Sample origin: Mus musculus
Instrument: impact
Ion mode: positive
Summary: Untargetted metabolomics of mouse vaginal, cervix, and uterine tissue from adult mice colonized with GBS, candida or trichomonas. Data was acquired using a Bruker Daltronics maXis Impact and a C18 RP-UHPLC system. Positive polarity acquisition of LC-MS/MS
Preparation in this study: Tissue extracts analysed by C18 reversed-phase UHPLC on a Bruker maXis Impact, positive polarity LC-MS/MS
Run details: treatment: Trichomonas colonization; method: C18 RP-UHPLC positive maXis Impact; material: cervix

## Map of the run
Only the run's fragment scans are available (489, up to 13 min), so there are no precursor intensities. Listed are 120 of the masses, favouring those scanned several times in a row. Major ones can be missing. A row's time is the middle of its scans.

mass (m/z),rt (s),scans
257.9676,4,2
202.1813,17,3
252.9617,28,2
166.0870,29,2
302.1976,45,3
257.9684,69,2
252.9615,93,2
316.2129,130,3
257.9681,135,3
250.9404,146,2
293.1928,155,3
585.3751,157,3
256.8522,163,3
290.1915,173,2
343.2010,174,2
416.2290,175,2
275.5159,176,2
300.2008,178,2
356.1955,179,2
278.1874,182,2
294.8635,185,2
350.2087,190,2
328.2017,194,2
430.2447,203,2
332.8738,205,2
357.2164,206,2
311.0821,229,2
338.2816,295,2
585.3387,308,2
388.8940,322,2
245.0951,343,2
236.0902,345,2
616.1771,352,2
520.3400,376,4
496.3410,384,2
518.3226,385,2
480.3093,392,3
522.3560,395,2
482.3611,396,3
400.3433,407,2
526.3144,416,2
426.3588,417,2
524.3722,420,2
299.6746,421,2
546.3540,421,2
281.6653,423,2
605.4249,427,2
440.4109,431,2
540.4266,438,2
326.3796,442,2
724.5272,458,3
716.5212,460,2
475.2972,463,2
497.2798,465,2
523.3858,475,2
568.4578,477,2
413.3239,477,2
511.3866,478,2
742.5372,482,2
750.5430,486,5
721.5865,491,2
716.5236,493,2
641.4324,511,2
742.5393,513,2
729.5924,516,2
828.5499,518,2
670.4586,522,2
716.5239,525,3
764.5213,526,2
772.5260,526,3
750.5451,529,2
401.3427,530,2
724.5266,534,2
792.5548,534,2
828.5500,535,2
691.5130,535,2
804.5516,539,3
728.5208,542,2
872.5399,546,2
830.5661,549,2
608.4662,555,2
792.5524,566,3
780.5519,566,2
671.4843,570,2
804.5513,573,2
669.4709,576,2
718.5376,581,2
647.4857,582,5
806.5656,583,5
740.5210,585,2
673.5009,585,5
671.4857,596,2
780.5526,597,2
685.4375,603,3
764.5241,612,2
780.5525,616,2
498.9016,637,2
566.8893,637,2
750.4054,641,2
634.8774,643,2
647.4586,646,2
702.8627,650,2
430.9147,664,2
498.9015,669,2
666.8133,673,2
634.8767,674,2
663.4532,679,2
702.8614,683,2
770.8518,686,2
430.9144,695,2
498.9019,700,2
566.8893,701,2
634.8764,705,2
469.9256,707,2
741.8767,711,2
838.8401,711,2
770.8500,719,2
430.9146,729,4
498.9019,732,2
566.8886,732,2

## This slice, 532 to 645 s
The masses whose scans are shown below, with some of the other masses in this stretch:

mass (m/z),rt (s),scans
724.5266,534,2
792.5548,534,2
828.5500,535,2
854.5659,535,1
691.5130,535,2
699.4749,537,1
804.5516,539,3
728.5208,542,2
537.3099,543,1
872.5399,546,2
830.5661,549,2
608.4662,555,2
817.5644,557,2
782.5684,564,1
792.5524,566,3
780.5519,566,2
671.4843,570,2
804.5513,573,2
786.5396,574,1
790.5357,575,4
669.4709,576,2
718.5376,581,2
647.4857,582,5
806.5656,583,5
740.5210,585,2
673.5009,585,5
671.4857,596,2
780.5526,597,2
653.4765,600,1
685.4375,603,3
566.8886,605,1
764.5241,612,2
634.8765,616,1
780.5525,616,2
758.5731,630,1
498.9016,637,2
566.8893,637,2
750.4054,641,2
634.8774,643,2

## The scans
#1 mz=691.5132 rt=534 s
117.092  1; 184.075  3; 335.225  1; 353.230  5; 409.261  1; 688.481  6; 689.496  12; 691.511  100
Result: Ion C39H72NaO8+, likely [M+Na]+ of C39H72O8; structure open.

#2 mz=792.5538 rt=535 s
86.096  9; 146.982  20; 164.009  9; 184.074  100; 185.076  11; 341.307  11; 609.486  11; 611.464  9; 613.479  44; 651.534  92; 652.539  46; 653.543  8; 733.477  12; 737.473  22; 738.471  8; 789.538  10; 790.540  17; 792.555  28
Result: Tentative composition C45H79NO8P+. Confidence 0.84.
Annotated peaks:
792.555 precursor
341.307 C21H41O3+
184.074 C5H15NO4P+
86.096 C5H12N+

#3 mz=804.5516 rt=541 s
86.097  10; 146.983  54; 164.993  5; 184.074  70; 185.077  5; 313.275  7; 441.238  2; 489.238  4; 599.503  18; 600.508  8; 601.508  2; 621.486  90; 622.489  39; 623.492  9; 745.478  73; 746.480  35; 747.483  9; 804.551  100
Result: A weak lead: PC 36:4, C44H80NO8P, [M+Na]+. Confidence 0.61.
Annotated peaks:
804.551 precursor
745.478 C41H71NaO8P+ loss of C3H9N
489.238 C25H39NaO6P+
313.275 C19H37O3+
164.993 C2H7NaO5P+
146.983 C2H5NaO4P+
86.097 C5H12N+

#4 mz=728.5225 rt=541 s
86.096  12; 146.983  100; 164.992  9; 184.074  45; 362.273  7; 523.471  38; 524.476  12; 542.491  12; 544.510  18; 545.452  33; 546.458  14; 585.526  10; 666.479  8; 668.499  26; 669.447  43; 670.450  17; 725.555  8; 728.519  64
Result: Ion C38H76NNaO8P+, likely [M+Na]+ of C38H76NO8P; structure open. Confidence 0.71. Class: Glycerophospholipids.
Annotated peaks:
728.519 precursor
669.447 C35H67NaO8P+ loss of C3H9N
668.499 C36H72NNaO6P+ loss of C2H4O2
585.526 C37H70NaO3+
146.983 C2H5NaO4P+
86.096 C5H12N+

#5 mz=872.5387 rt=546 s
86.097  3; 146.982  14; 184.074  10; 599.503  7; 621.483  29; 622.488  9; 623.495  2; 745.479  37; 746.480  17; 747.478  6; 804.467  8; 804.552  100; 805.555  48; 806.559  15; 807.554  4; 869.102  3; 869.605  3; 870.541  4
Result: Tentative composition C47H80NNaO10P+. Another ion of the same compound would help confirm this. Confidence 0.64.
Annotated peaks:
146.982 C2H5NaO4P+

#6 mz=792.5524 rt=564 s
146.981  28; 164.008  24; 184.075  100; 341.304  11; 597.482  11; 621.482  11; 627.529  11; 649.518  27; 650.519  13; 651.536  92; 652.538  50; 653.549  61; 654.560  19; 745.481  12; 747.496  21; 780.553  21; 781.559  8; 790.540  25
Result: Tentative composition C45H79NO8P+. Confidence 0.82. Class: Glycerophospholipids.
Annotated peaks:
747.496 C43H72O8P+ loss of C2H7N
653.549 C43H73O4+
651.536 C43H71O4+
184.075 C5H15NO4P+

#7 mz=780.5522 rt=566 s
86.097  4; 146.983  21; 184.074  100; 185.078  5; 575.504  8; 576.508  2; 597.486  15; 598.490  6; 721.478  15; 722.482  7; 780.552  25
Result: Tentative composition C42H80NNaO8P+. Confidence 0.62. Class: Glycerophospholipids.
Annotated peaks:
780.552 precursor
721.478 C39H71NaO8P+ loss of C3H9N
146.983 C2H5NaO4P+

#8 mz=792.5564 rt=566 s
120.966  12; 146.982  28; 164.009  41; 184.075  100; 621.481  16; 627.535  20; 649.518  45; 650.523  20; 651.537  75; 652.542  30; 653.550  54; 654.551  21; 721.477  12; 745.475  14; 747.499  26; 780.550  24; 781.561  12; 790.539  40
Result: Tentative composition C45H79NO8P+. Confidence 0.73.
Annotated peaks:
747.499 C43H72O8P+ loss of C2H7N
653.550 C43H73O4+
651.537 C43H71O4+
627.535 C41H71O4+
621.481 C40H63NO4+•
184.075 C5H15NO4P+

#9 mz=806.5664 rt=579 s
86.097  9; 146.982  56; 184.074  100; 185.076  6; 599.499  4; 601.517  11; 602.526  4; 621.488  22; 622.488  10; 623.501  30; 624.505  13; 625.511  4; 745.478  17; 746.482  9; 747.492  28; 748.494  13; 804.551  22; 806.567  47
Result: Ion C46H81NO8P+, likely [M+H]+ of C46H80NO8P; structure open. Confidence 0.87. Class: Glycerophospholipids. This scan alone may not settle the call.
Annotated peaks:
806.567 precursor
602.526 C35H73NO4P+
184.074 C5H15NO4P+
86.097 C5H12N+

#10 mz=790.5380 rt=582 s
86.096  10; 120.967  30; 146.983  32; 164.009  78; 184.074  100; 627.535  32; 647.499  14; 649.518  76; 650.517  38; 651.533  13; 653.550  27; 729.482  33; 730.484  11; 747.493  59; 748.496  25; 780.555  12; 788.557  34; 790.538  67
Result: Tentative composition C45H77NO8P+.

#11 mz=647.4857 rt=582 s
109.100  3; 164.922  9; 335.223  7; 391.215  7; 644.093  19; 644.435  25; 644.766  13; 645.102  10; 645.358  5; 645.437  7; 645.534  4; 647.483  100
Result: Tentative composition C37H68NaO7+. This scan alone may not settle the call.

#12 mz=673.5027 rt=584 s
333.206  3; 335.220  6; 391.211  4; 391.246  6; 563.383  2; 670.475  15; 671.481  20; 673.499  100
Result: Tentative composition C39H70NaO7+. This scan alone may not settle the call.

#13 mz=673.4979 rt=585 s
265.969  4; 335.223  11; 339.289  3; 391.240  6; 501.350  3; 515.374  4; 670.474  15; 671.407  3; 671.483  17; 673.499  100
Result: Tentative composition C39H70NaO7+. This scan alone may not settle the call.

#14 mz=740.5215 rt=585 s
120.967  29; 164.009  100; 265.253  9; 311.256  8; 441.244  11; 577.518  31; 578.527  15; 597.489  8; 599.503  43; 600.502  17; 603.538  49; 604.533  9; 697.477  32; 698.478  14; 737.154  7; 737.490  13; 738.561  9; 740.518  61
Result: Precursor loses C2H8NO4P to 599.503. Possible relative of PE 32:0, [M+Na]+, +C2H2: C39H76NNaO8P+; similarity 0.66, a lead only.

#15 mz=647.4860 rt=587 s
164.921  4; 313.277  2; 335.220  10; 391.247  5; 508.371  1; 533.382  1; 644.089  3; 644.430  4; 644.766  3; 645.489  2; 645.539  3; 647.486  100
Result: Tentative composition C37H68NaO7+. This scan alone may not settle the call. Confidence 0.70.
Annotated peaks:
647.486 precursor
533.382 C30H54NaO6+
391.247 C21H36NaO5+
335.220 C18H32NaO4+
313.277 C19H37O3+

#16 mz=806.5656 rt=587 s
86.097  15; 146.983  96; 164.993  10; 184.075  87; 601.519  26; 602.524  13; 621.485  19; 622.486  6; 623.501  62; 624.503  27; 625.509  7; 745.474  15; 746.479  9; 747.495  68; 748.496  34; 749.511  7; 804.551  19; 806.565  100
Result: Tentative composition C44H82NNaO8P+. Confidence 0.74. Class: Glycerophospholipids.
Annotated peaks:
806.565 precursor
749.511 C41H75NaO8P+ loss of C3H7N
747.495 C41H73NaO8P+ loss of C3H9N
164.993 C2H7NaO5P+
146.983 C2H5NaO4P+
86.097 C5H12N+

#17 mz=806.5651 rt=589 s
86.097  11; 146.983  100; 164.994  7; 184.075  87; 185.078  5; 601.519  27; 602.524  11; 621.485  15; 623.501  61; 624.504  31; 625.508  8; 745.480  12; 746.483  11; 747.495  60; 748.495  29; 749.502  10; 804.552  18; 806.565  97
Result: Tentative composition C44H82NNaO8P+. Confidence 0.74. Class: Glycerophospholipids.
Annotated peaks:
806.565 precursor
748.495 C40H72NNaO8P+ loss of C4H10
747.495 C41H73NaO8P+ loss of C3H9N
164.994 C2H7NaO5P+
146.983 C2H5NaO4P+
86.097 C5H12N+

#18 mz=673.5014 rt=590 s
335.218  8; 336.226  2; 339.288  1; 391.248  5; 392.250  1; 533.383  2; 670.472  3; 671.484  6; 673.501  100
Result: Tentative composition C39H70NaO7+.

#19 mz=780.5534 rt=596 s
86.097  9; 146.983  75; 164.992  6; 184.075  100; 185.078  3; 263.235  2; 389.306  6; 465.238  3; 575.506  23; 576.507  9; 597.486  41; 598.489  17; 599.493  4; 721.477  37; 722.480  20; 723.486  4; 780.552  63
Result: Tentative composition C42H80NNaO8P+. Confidence 0.62. Class: Glycerophospholipids.
Annotated peaks:
780.552 precursor
722.480 C38H70NNaO8P+ loss of C4H10
721.477 C39H71NaO8P+ loss of C3H9N
164.992 C2H7NaO5P+
146.983 C2H5NaO4P+
86.097 C5H12N+

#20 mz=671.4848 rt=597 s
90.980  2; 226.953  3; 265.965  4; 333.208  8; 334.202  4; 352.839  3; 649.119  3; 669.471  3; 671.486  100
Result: Tentative composition C39H68NaO7+. This scan alone may not settle the call.

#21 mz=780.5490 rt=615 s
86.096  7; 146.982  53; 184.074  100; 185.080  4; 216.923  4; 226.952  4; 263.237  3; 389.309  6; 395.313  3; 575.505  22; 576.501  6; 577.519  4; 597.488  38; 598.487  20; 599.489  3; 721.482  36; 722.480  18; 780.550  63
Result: Tentative composition C42H80NNaO8P+. Confidence 0.62. Class: Glycerophospholipids.
Annotated peaks:
780.550 precursor
722.480 C38H70NNaO8P+ loss of C4H10
721.482 C39H71NaO8P+ loss of C3H9N
146.982 C2H5NaO4P+
86.096 C5H12N+

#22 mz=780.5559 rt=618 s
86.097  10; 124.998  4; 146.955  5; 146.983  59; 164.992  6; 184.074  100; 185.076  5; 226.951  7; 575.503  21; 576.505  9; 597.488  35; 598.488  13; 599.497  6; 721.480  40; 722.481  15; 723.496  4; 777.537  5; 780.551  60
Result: Tentative composition C42H80NNaO8P+. Confidence 0.62. Class: Glycerophospholipids.
Annotated peaks:
780.551 precursor
721.480 C39H71NaO8P+ loss of C3H9N
164.992 C2H7NaO5P+
146.983 C2H5NaO4P+
86.097 C5H12N+

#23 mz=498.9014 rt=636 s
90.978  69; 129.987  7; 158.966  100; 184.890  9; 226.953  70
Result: Likely salt cluster ion. Confidence 0.96.

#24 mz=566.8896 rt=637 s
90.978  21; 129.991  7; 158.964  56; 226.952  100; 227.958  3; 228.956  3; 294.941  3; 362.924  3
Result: Likely salt cluster ion. Confidence 0.80.

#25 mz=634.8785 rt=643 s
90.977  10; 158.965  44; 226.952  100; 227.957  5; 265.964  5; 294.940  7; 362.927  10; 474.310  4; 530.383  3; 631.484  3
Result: Likely salt cluster ion. Confidence 0.80.

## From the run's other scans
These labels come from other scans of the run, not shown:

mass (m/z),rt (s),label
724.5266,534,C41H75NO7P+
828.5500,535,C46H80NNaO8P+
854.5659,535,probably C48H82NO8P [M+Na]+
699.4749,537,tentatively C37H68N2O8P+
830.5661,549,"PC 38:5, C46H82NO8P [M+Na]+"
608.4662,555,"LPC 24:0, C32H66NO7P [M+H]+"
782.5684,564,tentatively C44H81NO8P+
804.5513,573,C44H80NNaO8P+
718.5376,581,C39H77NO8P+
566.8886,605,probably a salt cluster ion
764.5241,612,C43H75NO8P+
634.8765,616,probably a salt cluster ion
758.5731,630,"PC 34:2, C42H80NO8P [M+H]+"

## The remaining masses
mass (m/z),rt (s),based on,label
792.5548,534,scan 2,tentatively C45H79NO8P+
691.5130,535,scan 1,probably C39H72O8 [M+Na]+
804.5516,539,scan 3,"tentatively PC 36:4, C44H80NO8P [M+Na]+"
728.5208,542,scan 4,probably C38H76NO8P [M+Na]+
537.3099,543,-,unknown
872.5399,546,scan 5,tentatively C47H80NNaO10P+
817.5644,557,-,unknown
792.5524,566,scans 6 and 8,tentatively C45H79NO8P+
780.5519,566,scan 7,tentatively C42H80NNaO8P+
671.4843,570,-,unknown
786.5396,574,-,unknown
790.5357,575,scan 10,tentatively C45H77NO8P+
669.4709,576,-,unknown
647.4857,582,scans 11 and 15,tentatively C37H68NaO7+
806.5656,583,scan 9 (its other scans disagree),probably C46H80NO8P [M+H]+
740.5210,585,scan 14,unknown
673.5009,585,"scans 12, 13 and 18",tentatively C39H70NaO7+
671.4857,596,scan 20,tentatively C39H68NaO7+
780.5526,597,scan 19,tentatively C42H80NNaO8P+
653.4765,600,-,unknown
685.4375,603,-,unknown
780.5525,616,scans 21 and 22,tentatively C42H80NNaO8P+
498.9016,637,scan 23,probably a salt cluster ion
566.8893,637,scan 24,probably a salt cluster ion
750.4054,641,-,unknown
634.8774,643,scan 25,probably a salt cluster ion